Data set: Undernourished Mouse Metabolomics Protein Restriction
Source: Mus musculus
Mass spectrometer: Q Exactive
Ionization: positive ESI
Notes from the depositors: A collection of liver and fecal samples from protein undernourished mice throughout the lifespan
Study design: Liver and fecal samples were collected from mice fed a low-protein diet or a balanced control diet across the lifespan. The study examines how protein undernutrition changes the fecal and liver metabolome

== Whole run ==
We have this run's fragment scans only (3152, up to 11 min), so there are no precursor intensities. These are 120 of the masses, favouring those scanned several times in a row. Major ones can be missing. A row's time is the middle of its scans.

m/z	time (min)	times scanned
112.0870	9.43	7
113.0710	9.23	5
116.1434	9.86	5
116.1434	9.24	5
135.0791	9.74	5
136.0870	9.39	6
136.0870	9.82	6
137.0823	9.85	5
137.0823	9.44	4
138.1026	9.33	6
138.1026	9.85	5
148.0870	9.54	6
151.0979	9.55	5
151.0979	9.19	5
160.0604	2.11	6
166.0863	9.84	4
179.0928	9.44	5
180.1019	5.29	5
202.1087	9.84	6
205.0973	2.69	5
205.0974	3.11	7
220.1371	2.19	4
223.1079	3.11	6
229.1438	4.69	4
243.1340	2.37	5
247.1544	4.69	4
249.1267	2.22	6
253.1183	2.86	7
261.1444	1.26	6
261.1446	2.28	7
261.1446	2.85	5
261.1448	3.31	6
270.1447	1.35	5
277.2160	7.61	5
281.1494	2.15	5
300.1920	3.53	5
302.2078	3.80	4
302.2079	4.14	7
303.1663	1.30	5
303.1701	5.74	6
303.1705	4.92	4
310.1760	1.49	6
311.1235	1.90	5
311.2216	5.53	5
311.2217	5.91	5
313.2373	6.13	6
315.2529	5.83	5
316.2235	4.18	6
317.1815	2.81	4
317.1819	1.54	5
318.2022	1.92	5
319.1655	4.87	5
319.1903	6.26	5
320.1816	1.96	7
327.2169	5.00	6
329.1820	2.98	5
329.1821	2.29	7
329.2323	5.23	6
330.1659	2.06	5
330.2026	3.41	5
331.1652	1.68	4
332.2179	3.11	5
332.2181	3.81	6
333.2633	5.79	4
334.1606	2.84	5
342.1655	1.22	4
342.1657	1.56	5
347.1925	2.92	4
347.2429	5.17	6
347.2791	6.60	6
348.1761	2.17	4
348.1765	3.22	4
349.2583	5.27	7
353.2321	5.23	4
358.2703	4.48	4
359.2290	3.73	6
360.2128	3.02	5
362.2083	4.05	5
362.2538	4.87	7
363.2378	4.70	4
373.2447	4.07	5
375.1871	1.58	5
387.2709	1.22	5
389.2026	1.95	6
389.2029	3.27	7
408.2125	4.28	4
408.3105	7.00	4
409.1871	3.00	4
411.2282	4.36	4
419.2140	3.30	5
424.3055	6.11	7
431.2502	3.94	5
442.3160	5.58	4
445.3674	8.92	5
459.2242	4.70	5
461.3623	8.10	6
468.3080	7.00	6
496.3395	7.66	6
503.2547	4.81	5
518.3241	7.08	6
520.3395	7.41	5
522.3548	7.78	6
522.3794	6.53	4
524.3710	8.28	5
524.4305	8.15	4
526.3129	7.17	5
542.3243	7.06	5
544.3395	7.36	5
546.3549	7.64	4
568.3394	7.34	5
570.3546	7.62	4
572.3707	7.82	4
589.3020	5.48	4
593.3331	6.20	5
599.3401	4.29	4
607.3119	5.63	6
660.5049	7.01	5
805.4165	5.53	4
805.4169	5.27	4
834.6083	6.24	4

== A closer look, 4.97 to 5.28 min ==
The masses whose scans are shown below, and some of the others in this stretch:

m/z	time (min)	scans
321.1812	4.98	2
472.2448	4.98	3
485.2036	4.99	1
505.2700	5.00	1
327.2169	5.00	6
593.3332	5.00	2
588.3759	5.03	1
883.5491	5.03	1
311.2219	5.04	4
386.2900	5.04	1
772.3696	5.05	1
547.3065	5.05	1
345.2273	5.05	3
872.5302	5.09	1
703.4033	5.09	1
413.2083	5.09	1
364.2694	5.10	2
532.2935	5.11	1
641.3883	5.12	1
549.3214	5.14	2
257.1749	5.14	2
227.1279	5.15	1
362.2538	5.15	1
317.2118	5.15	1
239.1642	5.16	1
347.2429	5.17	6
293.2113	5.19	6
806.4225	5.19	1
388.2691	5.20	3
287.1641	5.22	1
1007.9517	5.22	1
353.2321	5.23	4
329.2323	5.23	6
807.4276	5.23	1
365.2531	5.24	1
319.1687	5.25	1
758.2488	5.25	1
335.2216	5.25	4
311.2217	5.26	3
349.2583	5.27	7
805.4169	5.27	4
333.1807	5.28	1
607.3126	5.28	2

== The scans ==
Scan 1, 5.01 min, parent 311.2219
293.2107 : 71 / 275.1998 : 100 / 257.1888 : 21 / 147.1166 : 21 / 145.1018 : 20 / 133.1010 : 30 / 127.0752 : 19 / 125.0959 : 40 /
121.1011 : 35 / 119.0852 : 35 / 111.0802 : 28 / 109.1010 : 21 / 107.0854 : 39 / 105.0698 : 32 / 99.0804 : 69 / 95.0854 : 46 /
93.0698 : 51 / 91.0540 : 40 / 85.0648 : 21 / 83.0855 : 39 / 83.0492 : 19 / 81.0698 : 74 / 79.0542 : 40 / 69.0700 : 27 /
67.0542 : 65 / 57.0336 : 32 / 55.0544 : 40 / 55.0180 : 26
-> Ion formula C18H31O4+; adduct and structure open.
Fragment ions: 55.0180 = C3H3O+; 55.0544 = C4H7+; 57.0336 = C3H5O+; 67.0542 = C5H7+; 69.0700 = C5H9+; 79.0542 = C6H7+; 81.0698 = C6H9+; 83.0492 = C5H7O+; 83.0855 = C6H11+; 85.0648 = C5H9O+; 91.0540 = C7H7+; 93.0698 = C7H9+; 95.0854 = C7H11+; 99.0804 = C6H11O+; 105.0698 = C8H9+; 107.0854 = C8H11+; 109.1010 = C8H13+; 111.0802 = C7H11O+; 119.0852 = C9H11+; 121.1011 = C9H13+; 125.0959 = C8H13O+; 127.0752 = C7H11O2+; 133.1010 = C10H13+; 145.1018 = C11H13+; 147.1166 = C11H15+; 257.1888 = C18H25O+; 275.1998 = C18H27O2+; 293.2107 = C18H29O3+

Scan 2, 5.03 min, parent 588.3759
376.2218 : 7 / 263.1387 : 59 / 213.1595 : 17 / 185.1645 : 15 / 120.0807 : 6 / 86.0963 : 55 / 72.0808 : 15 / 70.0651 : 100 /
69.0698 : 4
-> Likely formula C31H49N5O6 ([M+H]+, ion C31H50N5O6+).
Fragment ions: 69.0698 = C5H9+; 70.0651 = C4H8N+; 72.0808 = C4H10N+; 86.0963 = C5H12N+; 120.0807 = C8H10N+; 185.1645 = C10H21N2O+; 213.1595 = C11H21N2O2+; 263.1387 = C14H19N2O3+; 376.2218 = C20H30N3O4+

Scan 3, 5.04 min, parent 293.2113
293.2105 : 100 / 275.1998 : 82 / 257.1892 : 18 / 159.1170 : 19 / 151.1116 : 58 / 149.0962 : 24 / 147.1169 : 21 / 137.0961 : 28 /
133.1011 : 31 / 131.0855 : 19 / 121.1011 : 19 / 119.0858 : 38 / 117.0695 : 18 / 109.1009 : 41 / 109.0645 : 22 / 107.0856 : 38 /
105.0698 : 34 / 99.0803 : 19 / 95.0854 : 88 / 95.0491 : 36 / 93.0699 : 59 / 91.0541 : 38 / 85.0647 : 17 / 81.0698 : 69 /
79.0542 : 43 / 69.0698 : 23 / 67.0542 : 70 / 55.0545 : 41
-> Ion formula C18H29O3+; adduct and structure open.
Fragment ions: 55.0545 = C4H7+; 67.0542 = C5H7+; 69.0698 = C5H9+; 79.0542 = C6H7+; 81.0698 = C6H9+; 85.0647 = C5H9O+; 91.0541 = C7H7+; 93.0699 = C7H9+; 95.0491 = C6H7O+; 95.0854 = C7H11+; 99.0803 = C6H11O+; 105.0698 = C8H9+; 107.0856 = C8H11+; 109.0645 = C7H9O+; 109.1009 = C8H13+; 117.0695 = C9H9+; 119.0858 = C9H11+; 121.1011 = C9H13+; 131.0855 = C10H11+; 133.1011 = C10H13+; 137.0961 = C9H13O+; 147.1169 = C11H15+; 149.0962 = C10H13O+; 151.1116 = C10H15O+; 159.1170 = C12H15+; 257.1892 = C18H25O+; 275.1998 = C18H27O2+; 293.2105 = C18H29O3+ precursor

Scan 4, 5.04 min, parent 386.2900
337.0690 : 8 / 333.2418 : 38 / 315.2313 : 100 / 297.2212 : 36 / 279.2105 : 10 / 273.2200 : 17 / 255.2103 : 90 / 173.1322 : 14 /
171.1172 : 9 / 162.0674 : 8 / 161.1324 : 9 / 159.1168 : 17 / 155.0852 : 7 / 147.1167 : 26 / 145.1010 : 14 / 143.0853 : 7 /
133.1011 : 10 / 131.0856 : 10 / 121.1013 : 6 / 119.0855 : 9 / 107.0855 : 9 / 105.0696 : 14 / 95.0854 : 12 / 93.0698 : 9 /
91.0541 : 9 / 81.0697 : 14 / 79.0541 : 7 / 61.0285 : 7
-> Tentatively Beta-Cortol, CC12CCC(O)CC1CCC1C2C(O)CC2(C)C1CCC2(O)C(O)CO (C21H36O5, [M+NH4]+). Class: Steroids and steroid derivatives.
Fragment ions: 61.0285 = C2H5O2+; 79.0541 = C6H7+; 81.0697 = C6H9+; 91.0541 = C7H7+; 93.0698 = C7H9+; 95.0854 = C7H11+; 105.0696 = C8H9+; 107.0855 = C8H11+; 119.0855 = C9H11+; 121.1013 = C9H13+; 131.0856 = C10H11+; 133.1011 = C10H13+; 143.0853 = C11H11+; 145.1010 = C11H13+; 147.1167 = C11H15+; 155.0852 = C12H11+; 159.1168 = C12H15+; 161.1324 = C12H17+; 171.1172 = C13H15+; 173.1322 = C13H17+; 255.2103 = C19H27+; 273.2200 = C19H29O+; 297.2212 = C21H29O+; 315.2313 = C21H31O2+; 333.2418 = C21H33O3+
Chance of each structure for C21H36O5 [M+NH4]+: Beta-Cortol, CC12CCC(O)CC1CCC1C2C(O)CC2(C)C1CCC2(O)C(O)CO: 0.69; CC12CCC(O)CC1C(O)CC1C2CCC2(C)C1CCC2(O)C(O)CO: 0.08; CC12CCC(O)CC1CCC1C2CC(O)C2(C)C1CCC2(O)C(O)CO: 0.05; not listed: 0.18

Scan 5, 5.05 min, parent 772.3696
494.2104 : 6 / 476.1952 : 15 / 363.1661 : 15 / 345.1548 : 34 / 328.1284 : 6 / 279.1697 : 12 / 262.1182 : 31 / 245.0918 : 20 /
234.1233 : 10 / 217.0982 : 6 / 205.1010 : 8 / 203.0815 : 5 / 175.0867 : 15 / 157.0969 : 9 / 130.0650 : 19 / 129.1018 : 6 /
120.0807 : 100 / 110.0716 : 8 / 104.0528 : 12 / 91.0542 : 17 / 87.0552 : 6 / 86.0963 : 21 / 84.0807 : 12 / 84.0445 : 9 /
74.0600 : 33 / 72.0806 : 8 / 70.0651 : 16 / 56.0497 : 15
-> Likely formula C37H53N7O9S ([M+H]+, ion C37H54N7O9S+).
Fragment ions: 56.0497 = C3H6N+; 70.0651 = C4H8N+; 72.0806 = C4H10N+; 74.0600 = C3H8NO+; 84.0445 = C4H6NO+; 84.0807 = C5H10N+; 86.0963 = C5H12N+; 87.0552 = C3H7N2O+; 91.0542 = C7H7+; 104.0528 = C4H10NS+; 110.0716 = C5H8N3+; 120.0807 = C8H10N+; 129.1018 = C6H13N2O+; 130.0650 = C9H8N+; 157.0969 = C7H13N2O2+; 175.0867 = C10H11N2O+; 203.0815 = C11H11N2O2+; 234.1233 = C12H16N3O2+; 262.1182 = C13H16N3O3+; 279.1697 = C15H23N2O3+; 494.2104 = C27H32N3O4S+

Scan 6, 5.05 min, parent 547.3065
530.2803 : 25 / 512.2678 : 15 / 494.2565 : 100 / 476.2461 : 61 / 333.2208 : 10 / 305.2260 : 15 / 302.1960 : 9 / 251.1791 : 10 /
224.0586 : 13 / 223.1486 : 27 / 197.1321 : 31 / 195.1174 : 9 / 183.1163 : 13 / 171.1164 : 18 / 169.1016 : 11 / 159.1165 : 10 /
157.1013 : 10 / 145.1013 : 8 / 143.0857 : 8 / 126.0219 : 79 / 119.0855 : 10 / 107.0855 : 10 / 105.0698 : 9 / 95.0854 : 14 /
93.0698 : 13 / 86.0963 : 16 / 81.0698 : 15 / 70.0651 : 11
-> Likely formula C26H43NO8S ([M+NH4]+, ion C26H47N2O8S+).
Fragment ions: 70.0651 = C4H8N+; 81.0698 = C6H9+; 86.0963 = C5H12N+; 93.0698 = C7H9+; 95.0854 = C7H11+; 105.0698 = C8H9+; 107.0855 = C8H11+; 119.0855 = C9H11+; 126.0219 = C2H8NO3S+; 143.0857 = C11H11+; 145.1013 = C11H13+; 157.1013 = C12H13+; 159.1165 = C12H15+; 169.1016 = C13H13+; 171.1164 = C13H15+; 183.1163 = C14H15+; 195.1174 = C15H15+; 197.1321 = C15H17+; 223.1486 = C17H19+; 224.0586 = C7H14NO5S+; 302.1960 = C15H28NO5+; 476.2461 = C26H38NO5S+; 494.2565 = C26H40NO6S+; 512.2678 = C26H42NO7S+
Chance of each structure for C26H43NO8S [M+NH4]+: CC(C=CC(=O)NCCS(=O)(=O)O)C1CCC2C3C(O)C(O)C4CC(O)CCC4(C)C3CC(O)C12C: 0.20; CC(CC(O)C(=O)NCCS(=O)(=O)O)C1CCC2C3C(=O)CC4CC(O)CCC4(C)C3CC(O)C12C (in silico): 0.05; not listed: 0.75

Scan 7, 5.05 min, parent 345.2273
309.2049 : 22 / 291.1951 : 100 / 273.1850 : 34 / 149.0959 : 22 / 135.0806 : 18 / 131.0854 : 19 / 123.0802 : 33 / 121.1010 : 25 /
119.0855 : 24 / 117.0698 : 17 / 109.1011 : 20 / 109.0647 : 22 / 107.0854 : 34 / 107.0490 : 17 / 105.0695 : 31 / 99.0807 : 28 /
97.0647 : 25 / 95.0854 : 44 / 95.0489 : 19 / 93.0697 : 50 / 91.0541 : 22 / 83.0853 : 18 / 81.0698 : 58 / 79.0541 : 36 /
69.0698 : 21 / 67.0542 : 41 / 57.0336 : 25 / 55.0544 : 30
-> Likely formula C18H32O6 ([M+H]+, ion C18H33O6+).
Fragment ions: 55.0544 = C4H7+; 57.0336 = C3H5O+; 67.0542 = C5H7+; 69.0698 = C5H9+; 79.0541 = C6H7+; 81.0698 = C6H9+; 83.0853 = C6H11+; 91.0541 = C7H7+; 93.0697 = C7H9+; 95.0489 = C6H7O+; 95.0854 = C7H11+; 97.0647 = C6H9O+; 99.0807 = C6H11O+; 105.0695 = C8H9+; 107.0490 = C7H7O+; 107.0854 = C8H11+; 109.0647 = C7H9O+; 109.1011 = C8H13+; 117.0698 = C9H9+; 119.0855 = C9H11+; 121.1010 = C9H13+; 123.0802 = C8H11O+; 131.0854 = C10H11+; 135.0806 = C9H11O+; 149.0959 = C10H13O+; 273.1850 = C18H25O2+; 291.1951 = C18H27O3+; 309.2049 = C18H29O4+
Chance of each structure for C18H32O6 [M+H]+: delta14-10-PhytoF, CCC(O)C=CC1OC(C(O)CCCCCCCC(=O)O)CC1O: 0.07; FA 18:2+4O, CCC(O)C1CC(O)C(C=CC(O)CCCCCCCC(=O)O)O1: 0.06; delta10-13-PhytoF, CCC1OC(C(O)C=CC(O)CCCCCCCC(=O)O)CC1O: 0.04; delta14-9-PhytoF, CCC(O)C=CC(O)C1CC(O)C(CCCCCCCC(=O)O)O1: 0.04; not listed: 0.79

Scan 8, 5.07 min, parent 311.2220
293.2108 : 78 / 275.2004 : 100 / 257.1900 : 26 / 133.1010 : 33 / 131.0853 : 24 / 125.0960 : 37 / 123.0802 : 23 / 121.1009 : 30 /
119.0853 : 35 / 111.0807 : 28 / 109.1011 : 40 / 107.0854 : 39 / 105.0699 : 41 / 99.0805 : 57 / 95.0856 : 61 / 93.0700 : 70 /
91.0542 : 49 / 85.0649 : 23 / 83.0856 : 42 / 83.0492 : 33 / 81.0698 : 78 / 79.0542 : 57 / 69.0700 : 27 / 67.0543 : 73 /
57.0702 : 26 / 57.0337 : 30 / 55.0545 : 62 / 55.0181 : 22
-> Ion formula C18H31O4+; adduct and structure open.
Fragment ions: 55.0181 = C3H3O+; 55.0545 = C4H7+; 57.0337 = C3H5O+; 57.0702 = C4H9+; 67.0543 = C5H7+; 69.0700 = C5H9+; 79.0542 = C6H7+; 81.0698 = C6H9+; 83.0492 = C5H7O+; 83.0856 = C6H11+; 85.0649 = C5H9O+; 91.0542 = C7H7+; 93.0700 = C7H9+; 95.0856 = C7H11+; 99.0805 = C6H11O+; 105.0699 = C8H9+; 107.0854 = C8H11+; 109.1011 = C8H13+; 111.0807 = C7H11O+; 119.0853 = C9H11+; 121.1009 = C9H13+; 123.0802 = C8H11O+; 125.0960 = C8H13O+; 131.0853 = C10H11+; 133.1010 = C10H13+; 257.1900 = C18H25O+; 275.2004 = C18H27O2+; 293.2108 = C18H29O3+

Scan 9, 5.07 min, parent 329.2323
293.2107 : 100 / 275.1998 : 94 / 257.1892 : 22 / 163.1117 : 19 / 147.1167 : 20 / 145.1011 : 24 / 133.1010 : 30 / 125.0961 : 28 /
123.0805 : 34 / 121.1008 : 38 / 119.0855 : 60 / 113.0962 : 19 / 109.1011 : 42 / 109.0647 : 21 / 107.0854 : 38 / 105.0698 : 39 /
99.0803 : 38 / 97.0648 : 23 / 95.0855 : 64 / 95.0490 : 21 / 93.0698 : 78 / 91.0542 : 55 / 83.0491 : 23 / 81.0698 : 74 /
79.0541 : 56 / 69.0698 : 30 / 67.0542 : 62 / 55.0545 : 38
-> Ion formula C18H33O5+; adduct and structure open.
Fragment ions: 55.0545 = C4H7+; 67.0542 = C5H7+; 69.0698 = C5H9+; 79.0541 = C6H7+; 81.0698 = C6H9+; 83.0491 = C5H7O+; 91.0542 = C7H7+; 93.0698 = C7H9+; 95.0490 = C6H7O+; 95.0855 = C7H11+; 97.0648 = C6H9O+; 99.0803 = C6H11O+; 105.0698 = C8H9+; 107.0854 = C8H11+; 109.0647 = C7H9O+; 109.1011 = C8H13+; 113.0962 = C7H13O+; 119.0855 = C9H11+; 121.1008 = C9H13+; 123.0805 = C8H11O+; 125.0961 = C8H13O+; 133.1010 = C10H13+; 145.1011 = C11H13+; 147.1167 = C11H15+; 163.1117 = C11H15O+; 257.1892 = C18H25O+; 275.1998 = C18H27O2+; 293.2107 = C18H29O3+

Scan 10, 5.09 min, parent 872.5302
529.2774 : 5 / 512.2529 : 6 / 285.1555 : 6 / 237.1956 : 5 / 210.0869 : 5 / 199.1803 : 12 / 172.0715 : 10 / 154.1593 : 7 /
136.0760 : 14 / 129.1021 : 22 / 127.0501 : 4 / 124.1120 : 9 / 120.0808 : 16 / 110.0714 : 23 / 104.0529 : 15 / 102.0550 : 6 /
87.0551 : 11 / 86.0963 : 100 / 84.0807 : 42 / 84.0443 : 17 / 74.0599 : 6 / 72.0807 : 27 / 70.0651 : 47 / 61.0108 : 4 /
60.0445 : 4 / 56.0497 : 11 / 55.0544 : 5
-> By mass alone: 172.0715 C6H10N3O3+, 154.1593 C10H20N+, 136.0760 C8H10NO+, 129.1021 C6H13N2O+, 124.1120 C8H14N+, 120.0808 C8H10N+, 110.0714 C5H8N3+, 102.0550 C4H8NO2+, 87.0551 C3H7N2O+, 86.0963 C5H12N+, 84.0807 C5H10N+, 84.0443 C4H6NO+, 74.0599 C3H8NO+, 72.0807 C4H10N+, 70.0651 C4H8N+, 56.0497 C3H6N+. Commonly read as 120.0808 (phenylalanine immonium), 110.0714 (histidine immonium), 86.0963 (leucine or isoleucine immonium), though other structures fit.

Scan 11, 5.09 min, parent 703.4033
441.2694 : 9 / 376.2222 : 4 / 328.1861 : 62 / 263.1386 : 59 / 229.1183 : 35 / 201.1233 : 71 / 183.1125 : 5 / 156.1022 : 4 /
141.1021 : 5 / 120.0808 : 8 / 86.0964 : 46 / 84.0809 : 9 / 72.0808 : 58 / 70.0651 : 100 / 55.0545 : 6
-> Likely formula C35H54N6O9 ([M+H]+, ion C35H55N6O9+).
Fragment ions: 55.0545 = C4H7+; 70.0651 = C4H8N+; 72.0808 = C4H10N+; 84.0809 = C5H10N+; 86.0964 = C5H12N+; 120.0808 = C8H10N+; 141.1021 = C7H13N2O+; 156.1022 = C8H14NO2+; 183.1125 = C9H15N2O2+; 201.1233 = C9H17N2O3+; 229.1183 = C10H17N2O4+; 263.1386 = C14H19N2O3+; 328.1861 = C15H26N3O5+; 376.2222 = C20H30N3O4+; 441.2694 = C21H37N4O6+

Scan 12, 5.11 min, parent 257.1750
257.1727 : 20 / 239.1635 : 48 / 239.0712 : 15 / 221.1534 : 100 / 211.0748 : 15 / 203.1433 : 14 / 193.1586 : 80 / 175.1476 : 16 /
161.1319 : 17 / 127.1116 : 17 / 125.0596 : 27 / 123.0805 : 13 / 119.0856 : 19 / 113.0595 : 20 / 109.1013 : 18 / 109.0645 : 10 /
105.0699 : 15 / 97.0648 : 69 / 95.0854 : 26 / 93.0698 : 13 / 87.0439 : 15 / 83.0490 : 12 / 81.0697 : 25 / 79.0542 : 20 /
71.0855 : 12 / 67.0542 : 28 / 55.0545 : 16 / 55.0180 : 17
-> Ion formula C14H25O4+; adduct and structure open.
Fragment ions: 55.0180 = C3H3O+; 55.0545 = C4H7+; 67.0542 = C5H7+; 71.0855 = C5H11+; 79.0542 = C6H7+; 81.0697 = C6H9+; 83.0490 = C5H7O+; 87.0439 = C4H7O2+; 93.0698 = C7H9+; 95.0854 = C7H11+; 97.0648 = C6H9O+; 105.0699 = C8H9+; 109.0645 = C7H9O+; 109.1013 = C8H13+; 113.0595 = C6H9O2+; 119.0856 = C9H11+; 123.0805 = C8H11O+; 125.0596 = C7H9O2+; 127.1116 = C8H15O+; 161.1319 = C12H17+; 175.1476 = C13H19+; 193.1586 = C13H21O+; 203.1433 = C14H19O+; 221.1534 = C14H21O2+; 239.1635 = C14H23O3+; 257.1727 = C14H25O4+ precursor

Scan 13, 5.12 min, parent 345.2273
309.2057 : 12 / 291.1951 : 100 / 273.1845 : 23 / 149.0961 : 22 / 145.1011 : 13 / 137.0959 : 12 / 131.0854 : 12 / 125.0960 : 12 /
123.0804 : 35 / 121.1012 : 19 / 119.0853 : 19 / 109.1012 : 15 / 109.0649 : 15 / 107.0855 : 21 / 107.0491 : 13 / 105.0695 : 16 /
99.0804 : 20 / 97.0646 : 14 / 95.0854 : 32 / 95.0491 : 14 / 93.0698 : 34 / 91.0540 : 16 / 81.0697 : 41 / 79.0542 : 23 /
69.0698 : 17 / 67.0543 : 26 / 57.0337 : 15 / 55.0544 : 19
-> Likely formula C18H32O6 ([M+H]+, ion C18H33O6+).
Fragment ions: 55.0544 = C4H7+; 57.0337 = C3H5O+; 67.0543 = C5H7+; 69.0698 = C5H9+; 79.0542 = C6H7+; 81.0697 = C6H9+; 91.0540 = C7H7+; 93.0698 = C7H9+; 95.0491 = C6H7O+; 95.0854 = C7H11+; 97.0646 = C6H9O+; 99.0804 = C6H11O+; 105.0695 = C8H9+; 107.0491 = C7H7O+; 107.0855 = C8H11+; 109.0649 = C7H9O+; 109.1012 = C8H13+; 119.0853 = C9H11+; 121.1012 = C9H13+; 123.0804 = C8H11O+; 125.0960 = C8H13O+; 131.0854 = C10H11+; 137.0959 = C9H13O+; 145.1011 = C11H13+; 149.0961 = C10H13O+; 273.1845 = C18H25O2+; 291.1951 = C18H27O3+; 309.2057 = C18H29O4+
Chance of each structure for C18H32O6 [M+H]+: delta14-10-PhytoF, CCC(O)C=CC1OC(C(O)CCCCCCCC(=O)O)CC1O: 0.07; FA 18:2+4O, CCC(O)C1CC(O)C(C=CC(O)CCCCCCCC(=O)O)O1: 0.06; delta10-13-PhytoF, CCC1OC(C(O)C=CC(O)CCCCCCCC(=O)O)CC1O: 0.04; delta14-9-PhytoF, CCC(O)C=CC(O)C1CC(O)C(CCCCCCCC(=O)O)O1: 0.04; not listed: 0.79

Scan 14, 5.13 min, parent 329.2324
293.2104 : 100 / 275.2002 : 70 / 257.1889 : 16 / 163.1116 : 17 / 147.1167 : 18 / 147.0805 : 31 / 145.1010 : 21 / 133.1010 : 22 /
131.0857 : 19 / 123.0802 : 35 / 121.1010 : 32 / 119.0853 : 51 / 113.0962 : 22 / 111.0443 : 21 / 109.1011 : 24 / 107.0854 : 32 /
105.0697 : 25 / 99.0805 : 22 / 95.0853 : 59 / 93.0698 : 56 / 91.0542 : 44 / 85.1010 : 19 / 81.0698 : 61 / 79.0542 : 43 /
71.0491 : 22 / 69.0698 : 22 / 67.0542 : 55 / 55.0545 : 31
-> Ion formula C18H33O5+; adduct and structure open.
Fragment ions: 55.0545 = C4H7+; 67.0542 = C5H7+; 69.0698 = C5H9+; 71.0491 = C4H7O+; 79.0542 = C6H7+; 81.0698 = C6H9+; 85.1010 = C6H13+; 91.0542 = C7H7+; 93.0698 = C7H9+; 95.0853 = C7H11+; 99.0805 = C6H11O+; 105.0697 = C8H9+; 107.0854 = C8H11+; 109.1011 = C8H13+; 111.0443 = C6H7O2+; 113.0962 = C7H13O+; 119.0853 = C9H11+; 121.1010 = C9H13+; 123.0802 = C8H11O+; 131.0857 = C10H11+; 133.1010 = C10H13+; 145.1010 = C11H13+; 147.0805 = C10H11O+; 147.1167 = C11H15+; 163.1116 = C11H15O+; 257.1889 = C18H25O+; 275.2002 = C18H27O2+; 293.2104 = C18H29O3+

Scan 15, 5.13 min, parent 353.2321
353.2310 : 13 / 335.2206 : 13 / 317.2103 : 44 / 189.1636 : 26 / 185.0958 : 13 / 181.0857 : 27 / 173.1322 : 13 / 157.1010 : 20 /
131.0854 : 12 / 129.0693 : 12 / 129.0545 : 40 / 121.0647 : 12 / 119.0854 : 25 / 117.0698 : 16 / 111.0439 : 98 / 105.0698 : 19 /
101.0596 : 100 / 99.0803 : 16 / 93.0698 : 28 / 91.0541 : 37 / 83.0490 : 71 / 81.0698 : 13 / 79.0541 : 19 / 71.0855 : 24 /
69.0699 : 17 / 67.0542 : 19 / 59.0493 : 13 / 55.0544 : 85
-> Ion formula C20H33O5+; adduct and structure open.
Fragment ions: 55.0544 = C4H7+; 59.0493 = C3H7O+; 67.0542 = C5H7+; 69.0699 = C5H9+; 71.0855 = C5H11+; 79.0541 = C6H7+; 81.0698 = C6H9+; 83.0490 = C5H7O+; 91.0541 = C7H7+; 93.0698 = C7H9+; 99.0803 = C6H11O+; 101.0596 = C5H9O2+; 105.0698 = C8H9+; 111.0439 = C6H7O2+; 117.0698 = C9H9+; 119.0854 = C9H11+; 121.0647 = C8H9O+; 129.0545 = C6H9O3+; 129.0693 = C10H9+; 131.0854 = C10H11+; 157.1010 = C12H13+; 173.1322 = C13H17+; 181.0857 = C10H13O3+; 185.0958 = C13H13O+; 189.1636 = C14H21+; 317.2103 = C20H29O3+; 335.2206 = C20H31O4+; 353.2310 = C20H33O5+ precursor

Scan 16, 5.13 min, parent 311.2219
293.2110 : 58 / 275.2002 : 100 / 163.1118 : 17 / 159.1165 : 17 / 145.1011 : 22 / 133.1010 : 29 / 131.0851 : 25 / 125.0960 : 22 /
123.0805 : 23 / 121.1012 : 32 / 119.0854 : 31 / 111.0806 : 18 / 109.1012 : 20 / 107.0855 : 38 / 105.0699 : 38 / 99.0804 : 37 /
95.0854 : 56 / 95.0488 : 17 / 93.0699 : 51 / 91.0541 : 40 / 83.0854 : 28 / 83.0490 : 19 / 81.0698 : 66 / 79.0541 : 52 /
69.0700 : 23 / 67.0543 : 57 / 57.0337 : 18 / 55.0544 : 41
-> Ion formula C18H31O4+; adduct and structure open.
Fragment ions: 55.0544 = C4H7+; 57.0337 = C3H5O+; 67.0543 = C5H7+; 69.0700 = C5H9+; 79.0541 = C6H7+; 81.0698 = C6H9+; 83.0490 = C5H7O+; 83.0854 = C6H11+; 91.0541 = C7H7+; 93.0699 = C7H9+; 95.0488 = C6H7O+; 95.0854 = C7H11+; 99.0804 = C6H11O+; 105.0699 = C8H9+; 107.0855 = C8H11+; 109.1012 = C8H13+; 111.0806 = C7H11O+; 119.0854 = C9H11+; 121.1012 = C9H13+; 123.0805 = C8H11O+; 125.0960 = C8H13O+; 131.0851 = C10H11+; 133.1010 = C10H13+; 145.1011 = C11H13+; 159.1165 = C12H15+; 163.1118 = C11H15O+; 275.2002 = C18H27O2+; 293.2110 = C18H29O3+

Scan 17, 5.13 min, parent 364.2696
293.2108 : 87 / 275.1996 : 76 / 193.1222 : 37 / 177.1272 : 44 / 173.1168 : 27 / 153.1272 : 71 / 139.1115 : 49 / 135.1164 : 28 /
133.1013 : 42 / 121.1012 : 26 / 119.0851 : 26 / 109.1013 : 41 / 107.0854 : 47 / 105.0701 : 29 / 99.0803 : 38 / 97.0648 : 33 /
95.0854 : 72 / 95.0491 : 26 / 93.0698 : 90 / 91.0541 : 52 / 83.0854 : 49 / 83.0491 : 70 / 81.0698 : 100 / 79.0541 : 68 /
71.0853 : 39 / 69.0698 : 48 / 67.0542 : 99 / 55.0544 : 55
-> Likely formula C18H34O6 ([M+NH4]+, ion C18H38NO6+).
Fragment ions: 55.0544 = C4H7+; 67.0542 = C5H7+; 69.0698 = C5H9+; 71.0853 = C5H11+; 79.0541 = C6H7+; 81.0698 = C6H9+; 83.0491 = C5H7O+; 83.0854 = C6H11+; 91.0541 = C7H7+; 93.0698 = C7H9+; 95.0491 = C6H7O+; 95.0854 = C7H11+; 97.0648 = C6H9O+; 99.0803 = C6H11O+; 105.0701 = C8H9+; 107.0854 = C8H11+; 109.1013 = C8H13+; 119.0851 = C9H11+; 121.1012 = C9H13+; 133.1013 = C10H13+; 135.1164 = C10H15+; 139.1115 = C9H15O+; 153.1272 = C10H17O+; 173.1168 = C9H17O3+; 177.1272 = C12H17O+; 193.1222 = C12H17O2+; 275.1996 = C18H27O2+; 293.2108 = C18H29O3+

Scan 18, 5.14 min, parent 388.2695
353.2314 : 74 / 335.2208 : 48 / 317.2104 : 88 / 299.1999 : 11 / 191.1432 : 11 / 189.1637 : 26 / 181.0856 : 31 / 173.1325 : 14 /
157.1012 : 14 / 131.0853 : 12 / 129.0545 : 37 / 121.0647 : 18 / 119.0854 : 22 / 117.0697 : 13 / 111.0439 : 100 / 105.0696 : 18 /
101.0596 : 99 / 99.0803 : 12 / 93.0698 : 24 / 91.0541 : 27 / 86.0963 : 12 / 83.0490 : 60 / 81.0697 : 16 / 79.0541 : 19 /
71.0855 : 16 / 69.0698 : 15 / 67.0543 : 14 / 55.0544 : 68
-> Tentatively 6-keto-PGF1a, CCCCCC(O)C=CC1C(O)CC(O)C1CC(=O)CCCCC(=O)O (C20H34O6, [M+NH4]+).
Fragment ions: 55.0544 = C4H7+; 67.0543 = C5H7+; 69.0698 = C5H9+; 71.0855 = C5H11+; 79.0541 = C6H7+; 81.0697 = C6H9+; 83.0490 = C5H7O+; 91.0541 = C7H7+; 93.0698 = C7H9+; 99.0803 = C6H11O+; 101.0596 = C5H9O2+; 105.0696 = C8H9+; 111.0439 = C6H7O2+; 117.0697 = C9H9+; 119.0854 = C9H11+; 121.0647 = C8H9O+; 129.0545 = C6H9O3+; 131.0853 = C10H11+; 157.1012 = C12H13+; 173.1325 = C13H17+; 181.0856 = C10H13O3+; 189.1637 = C14H21+; 191.1432 = C13H19O+; 299.1999 = C20H27O2+; 317.2104 = C20H29O3+; 335.2208 = C20H31O4+; 353.2314 = C20H33O5+
Chance of each structure for C20H34O6 [M+NH4]+: 6-keto-PGF1a, CCCCCC(O)C=CC1C(O)CC(O)C1CC(=O)CCCCC(=O)O: 0.61; CCCCCC(O)C=CC1C(O)CC2OC(C(O)CCCC(=O)O)CC21: 0.05; CCCCCC=CCC(O)C=CC(O)C1CC(O)C(CCCC(=O)O)O1: 0.04; not listed: 0.30

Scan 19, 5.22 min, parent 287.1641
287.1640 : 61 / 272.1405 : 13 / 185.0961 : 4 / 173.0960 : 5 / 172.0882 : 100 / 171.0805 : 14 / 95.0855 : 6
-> Tentative composition C18H23O3+.
Fragment ions: 95.0855 = C7H11+; 171.0805 = C12H11O+; 172.0882 = C12H12O+•; 173.0960 = C12H13O+; 185.0961 = C13H13O+; 272.1405 = C17H20O3+•; 287.1640 = C18H23O3+ precursor

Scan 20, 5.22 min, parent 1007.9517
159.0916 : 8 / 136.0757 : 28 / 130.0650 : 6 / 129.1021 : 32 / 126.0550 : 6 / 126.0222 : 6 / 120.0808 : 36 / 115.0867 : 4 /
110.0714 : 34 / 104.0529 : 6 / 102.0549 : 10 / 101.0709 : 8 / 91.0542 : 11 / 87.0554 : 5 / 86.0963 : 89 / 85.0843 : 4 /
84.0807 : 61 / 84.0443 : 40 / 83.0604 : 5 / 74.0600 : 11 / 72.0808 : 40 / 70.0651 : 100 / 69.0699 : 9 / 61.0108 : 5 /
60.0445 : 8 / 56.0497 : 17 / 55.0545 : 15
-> By mass alone: 159.0916 C10H11N2+, 136.0757 C8H10NO+, 130.0650 C9H8N+, 129.1021 C6H13N2O+, 126.0550 C6H8NO2+, 120.0808 C8H10N+, 110.0714 C5H8N3+, 102.0549 C4H8NO2+, 101.0709 C4H9N2O+, 91.0542 C7H7+, 87.0554 C3H7N2O+, 86.0963 C5H12N+, 84.0807 C5H10N+, 84.0443 C4H6NO+, 74.0600 C3H8NO+, 72.0808 C4H10N+, 70.0651 C4H8N+, 69.0699 C5H9+, 60.0445 C2H6NO+, 56.0497 C3H6N+, 55.0545 C4H7+. Commonly read as 136.0757 (tyrosine immonium), 120.0808 (phenylalanine immonium), 110.0714 (histidine immonium), though other structures fit.

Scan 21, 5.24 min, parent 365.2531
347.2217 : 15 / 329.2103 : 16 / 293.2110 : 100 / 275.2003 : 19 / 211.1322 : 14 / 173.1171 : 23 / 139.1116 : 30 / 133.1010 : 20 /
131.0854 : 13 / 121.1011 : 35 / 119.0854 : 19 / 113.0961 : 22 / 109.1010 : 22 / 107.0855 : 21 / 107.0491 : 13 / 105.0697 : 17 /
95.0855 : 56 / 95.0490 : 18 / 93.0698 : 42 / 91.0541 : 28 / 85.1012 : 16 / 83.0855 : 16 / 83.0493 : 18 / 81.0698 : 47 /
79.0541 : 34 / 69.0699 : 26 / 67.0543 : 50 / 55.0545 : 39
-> Likely formula C18H36O7 ([M+H]+, ion C18H37O7+).
Fragment ions: 55.0545 = C4H7+; 67.0543 = C5H7+; 69.0699 = C5H9+; 79.0541 = C6H7+; 81.0698 = C6H9+; 83.0493 = C5H7O+; 83.0855 = C6H11+; 85.1012 = C6H13+; 91.0541 = C7H7+; 93.0698 = C7H9+; 95.0490 = C6H7O+; 95.0855 = C7H11+; 105.0697 = C8H9+; 107.0491 = C7H7O+; 107.0855 = C8H11+; 109.1010 = C8H13+; 113.0961 = C7H13O+; 119.0854 = C9H11+; 121.1011 = C9H13+; 131.0854 = C10H11+; 133.1010 = C10H13+; 139.1116 = C9H15O+; 173.1171 = C9H17O3+; 275.2003 = C18H27O2+; 293.2110 = C18H29O3+
Chance of each structure for C18H36O7 [M+H]+: CCCCCC(O)C(O)C(O)C(O)C(O)CCCCCCCC(=O)O (in silico): 0.08; 9,10,12,13,18-pentahydroxyoctadecanoic acid, O=C(O)CCCCCCCC(O)C(O)CC(O)C(O)CCCCCO: 0.04; not listed: 0.88

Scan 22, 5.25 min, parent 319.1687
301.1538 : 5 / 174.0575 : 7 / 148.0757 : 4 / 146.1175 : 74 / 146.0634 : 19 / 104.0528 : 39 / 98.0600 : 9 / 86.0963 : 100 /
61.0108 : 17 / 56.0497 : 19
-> Likely formula C14H26N2O4S ([M+H]+, ion C14H27N2O4S+).
Fragment ions: 56.0497 = C3H6N+; 61.0108 = C2H5S+; 86.0963 = C5H12N+; 98.0600 = C5H8NO+; 104.0528 = C4H10NS+; 146.0634 = C6H12NOS+; 146.1175 = C7H16NO2+; 148.0757 = C9H10NO+; 174.0575 = C7H12NO2S+
Chance of each structure for C14H26N2O4S [M+H]+: COC(=O)C(CC(C)C)NC(=O)C(CCSC)NC(C)=O (in silico): 0.20; not listed: 0.80

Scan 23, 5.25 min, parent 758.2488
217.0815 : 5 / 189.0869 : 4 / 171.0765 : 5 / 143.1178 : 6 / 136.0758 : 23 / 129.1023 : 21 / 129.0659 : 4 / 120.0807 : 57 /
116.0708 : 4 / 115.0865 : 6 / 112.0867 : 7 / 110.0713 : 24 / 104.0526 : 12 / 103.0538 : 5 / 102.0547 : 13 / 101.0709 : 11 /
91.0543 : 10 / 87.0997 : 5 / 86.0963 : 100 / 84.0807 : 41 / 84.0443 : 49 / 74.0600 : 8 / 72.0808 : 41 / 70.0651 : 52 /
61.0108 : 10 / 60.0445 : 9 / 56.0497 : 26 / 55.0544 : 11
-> The ion is best explained as C25H48N3O21S+.
Fragment ions: 55.0544 = C4H7+; 56.0497 = C3H6N+; 60.0445 = C2H6NO+; 61.0108 = C2H5S+; 70.0651 = C4H8N+; 72.0808 = C4H10N+; 74.0600 = C3H8NO+; 84.0443 = C4H6NO+; 84.0807 = C5H10N+; 86.0963 = C5H12N+; 91.0543 = C7H7+; 101.0709 = C4H9N2O+; 102.0547 = C4H8NO2+; 103.0538 = C8H7+; 104.0526 = C4H10NS+; 110.0713 = C5H8N3+; 112.0867 = C5H10N3+; 115.0865 = C5H11N2O+; 116.0708 = C5H10NO2+; 120.0807 = C8H10N+; 129.0659 = C5H9N2O2+; 129.1023 = C6H13N2O+; 136.0758 = C8H10NO+; 143.1178 = C7H15N2O+; 171.0765 = C7H11N2O3+; 189.0869 = C7H13N2O4+; 217.0815 = C8H13N2O5+

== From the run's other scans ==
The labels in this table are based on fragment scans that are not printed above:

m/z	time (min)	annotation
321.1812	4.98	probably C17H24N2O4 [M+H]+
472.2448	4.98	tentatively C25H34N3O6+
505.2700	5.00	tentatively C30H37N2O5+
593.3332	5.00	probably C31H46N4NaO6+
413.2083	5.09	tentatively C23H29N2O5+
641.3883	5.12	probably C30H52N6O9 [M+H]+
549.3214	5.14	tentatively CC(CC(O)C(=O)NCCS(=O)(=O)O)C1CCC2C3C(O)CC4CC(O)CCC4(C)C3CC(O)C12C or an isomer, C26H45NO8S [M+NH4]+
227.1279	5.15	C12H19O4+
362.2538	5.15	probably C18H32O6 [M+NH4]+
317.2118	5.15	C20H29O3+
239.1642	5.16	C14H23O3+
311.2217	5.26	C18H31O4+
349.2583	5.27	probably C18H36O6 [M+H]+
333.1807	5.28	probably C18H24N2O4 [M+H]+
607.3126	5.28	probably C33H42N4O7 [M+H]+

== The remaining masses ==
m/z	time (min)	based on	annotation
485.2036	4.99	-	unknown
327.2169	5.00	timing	probably [M+H-H2O]+ of the molecule that gives 345.2273 (C18H32O6)
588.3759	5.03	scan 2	probably C31H49N5O6 [M+H]+
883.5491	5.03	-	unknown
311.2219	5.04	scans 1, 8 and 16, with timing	probably [M+H-2H2O]+ of the molecule that gives 364.2694 (C18H34O6)
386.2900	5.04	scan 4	tentatively Beta-Cortol, C21H36O5 [M+NH4]+
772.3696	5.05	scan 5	probably C37H53N7O9S [M+H]+
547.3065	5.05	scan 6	probably C26H43NO8S [M+NH4]+
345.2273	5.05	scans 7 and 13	probably C18H32O6 [M+H]+
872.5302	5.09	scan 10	unknown
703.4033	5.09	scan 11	probably C35H54N6O9 [M+H]+
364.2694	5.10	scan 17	probably C18H34O6 [M+NH4]+
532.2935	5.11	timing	probably [M+H]+ of the molecule that gives 549.3214 (C26H45NO8S)
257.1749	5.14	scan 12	C14H25O4+
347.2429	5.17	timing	probably [M+H]+ of the molecule that gives 364.2694 (C18H34O6)
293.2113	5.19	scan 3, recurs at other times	C18H29O3+ (perhaps background, or a peak's tail)
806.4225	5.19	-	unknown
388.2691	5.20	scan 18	tentatively 6-keto-PGF1a, C20H34O6 [M+NH4]+
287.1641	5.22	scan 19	tentatively C18H23O3+
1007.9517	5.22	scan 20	unknown
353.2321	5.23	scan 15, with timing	probably [M+H-H2O]+ of the molecule that gives 388.2691 (tentatively 6-keto-PGF1a)
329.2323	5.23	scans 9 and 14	C18H33O5+
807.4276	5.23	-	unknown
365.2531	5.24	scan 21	probably C18H36O7 [M+H]+
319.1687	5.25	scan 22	probably C14H26N2O4S [M+H]+
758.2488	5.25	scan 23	C25H48N3O21S+
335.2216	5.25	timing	probably [M+H-2H2O]+ of the molecule that gives 388.2691 (tentatively 6-keto-PGF1a)
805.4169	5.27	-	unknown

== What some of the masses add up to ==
- At 5.05 min, 2 masses probably come from one molecule, C18H32O6: 345.2273 [M+H]+ and 327.2169 [M+H-H2O]+.
- At 5.10 min, 3 masses probably come from one molecule, C18H34O6: 364.2694 [M+NH4]+, 347.2429 [M+H]+ and 311.2219 [M+H-2H2O]+.
- At 5.14 min, 2 masses probably come from one molecule, tentatively CC(CC(O)C(=O)NCCS(=O)(=O)O)C1CCC2C3C(O)CC4CC(O)CCC4(C)C3CC(O)C12C or an isomer (C26H45NO8S): 549.3214 [M+NH4]+ and 532.2935 [M+H]+.
- At 5.20 min, 3 masses probably come from one molecule, tentatively 6-keto-PGF1a (C20H34O6): 388.2691 [M+NH4]+, 353.2321 [M+H-H2O]+ and 335.2216 [M+H-2H2O]+.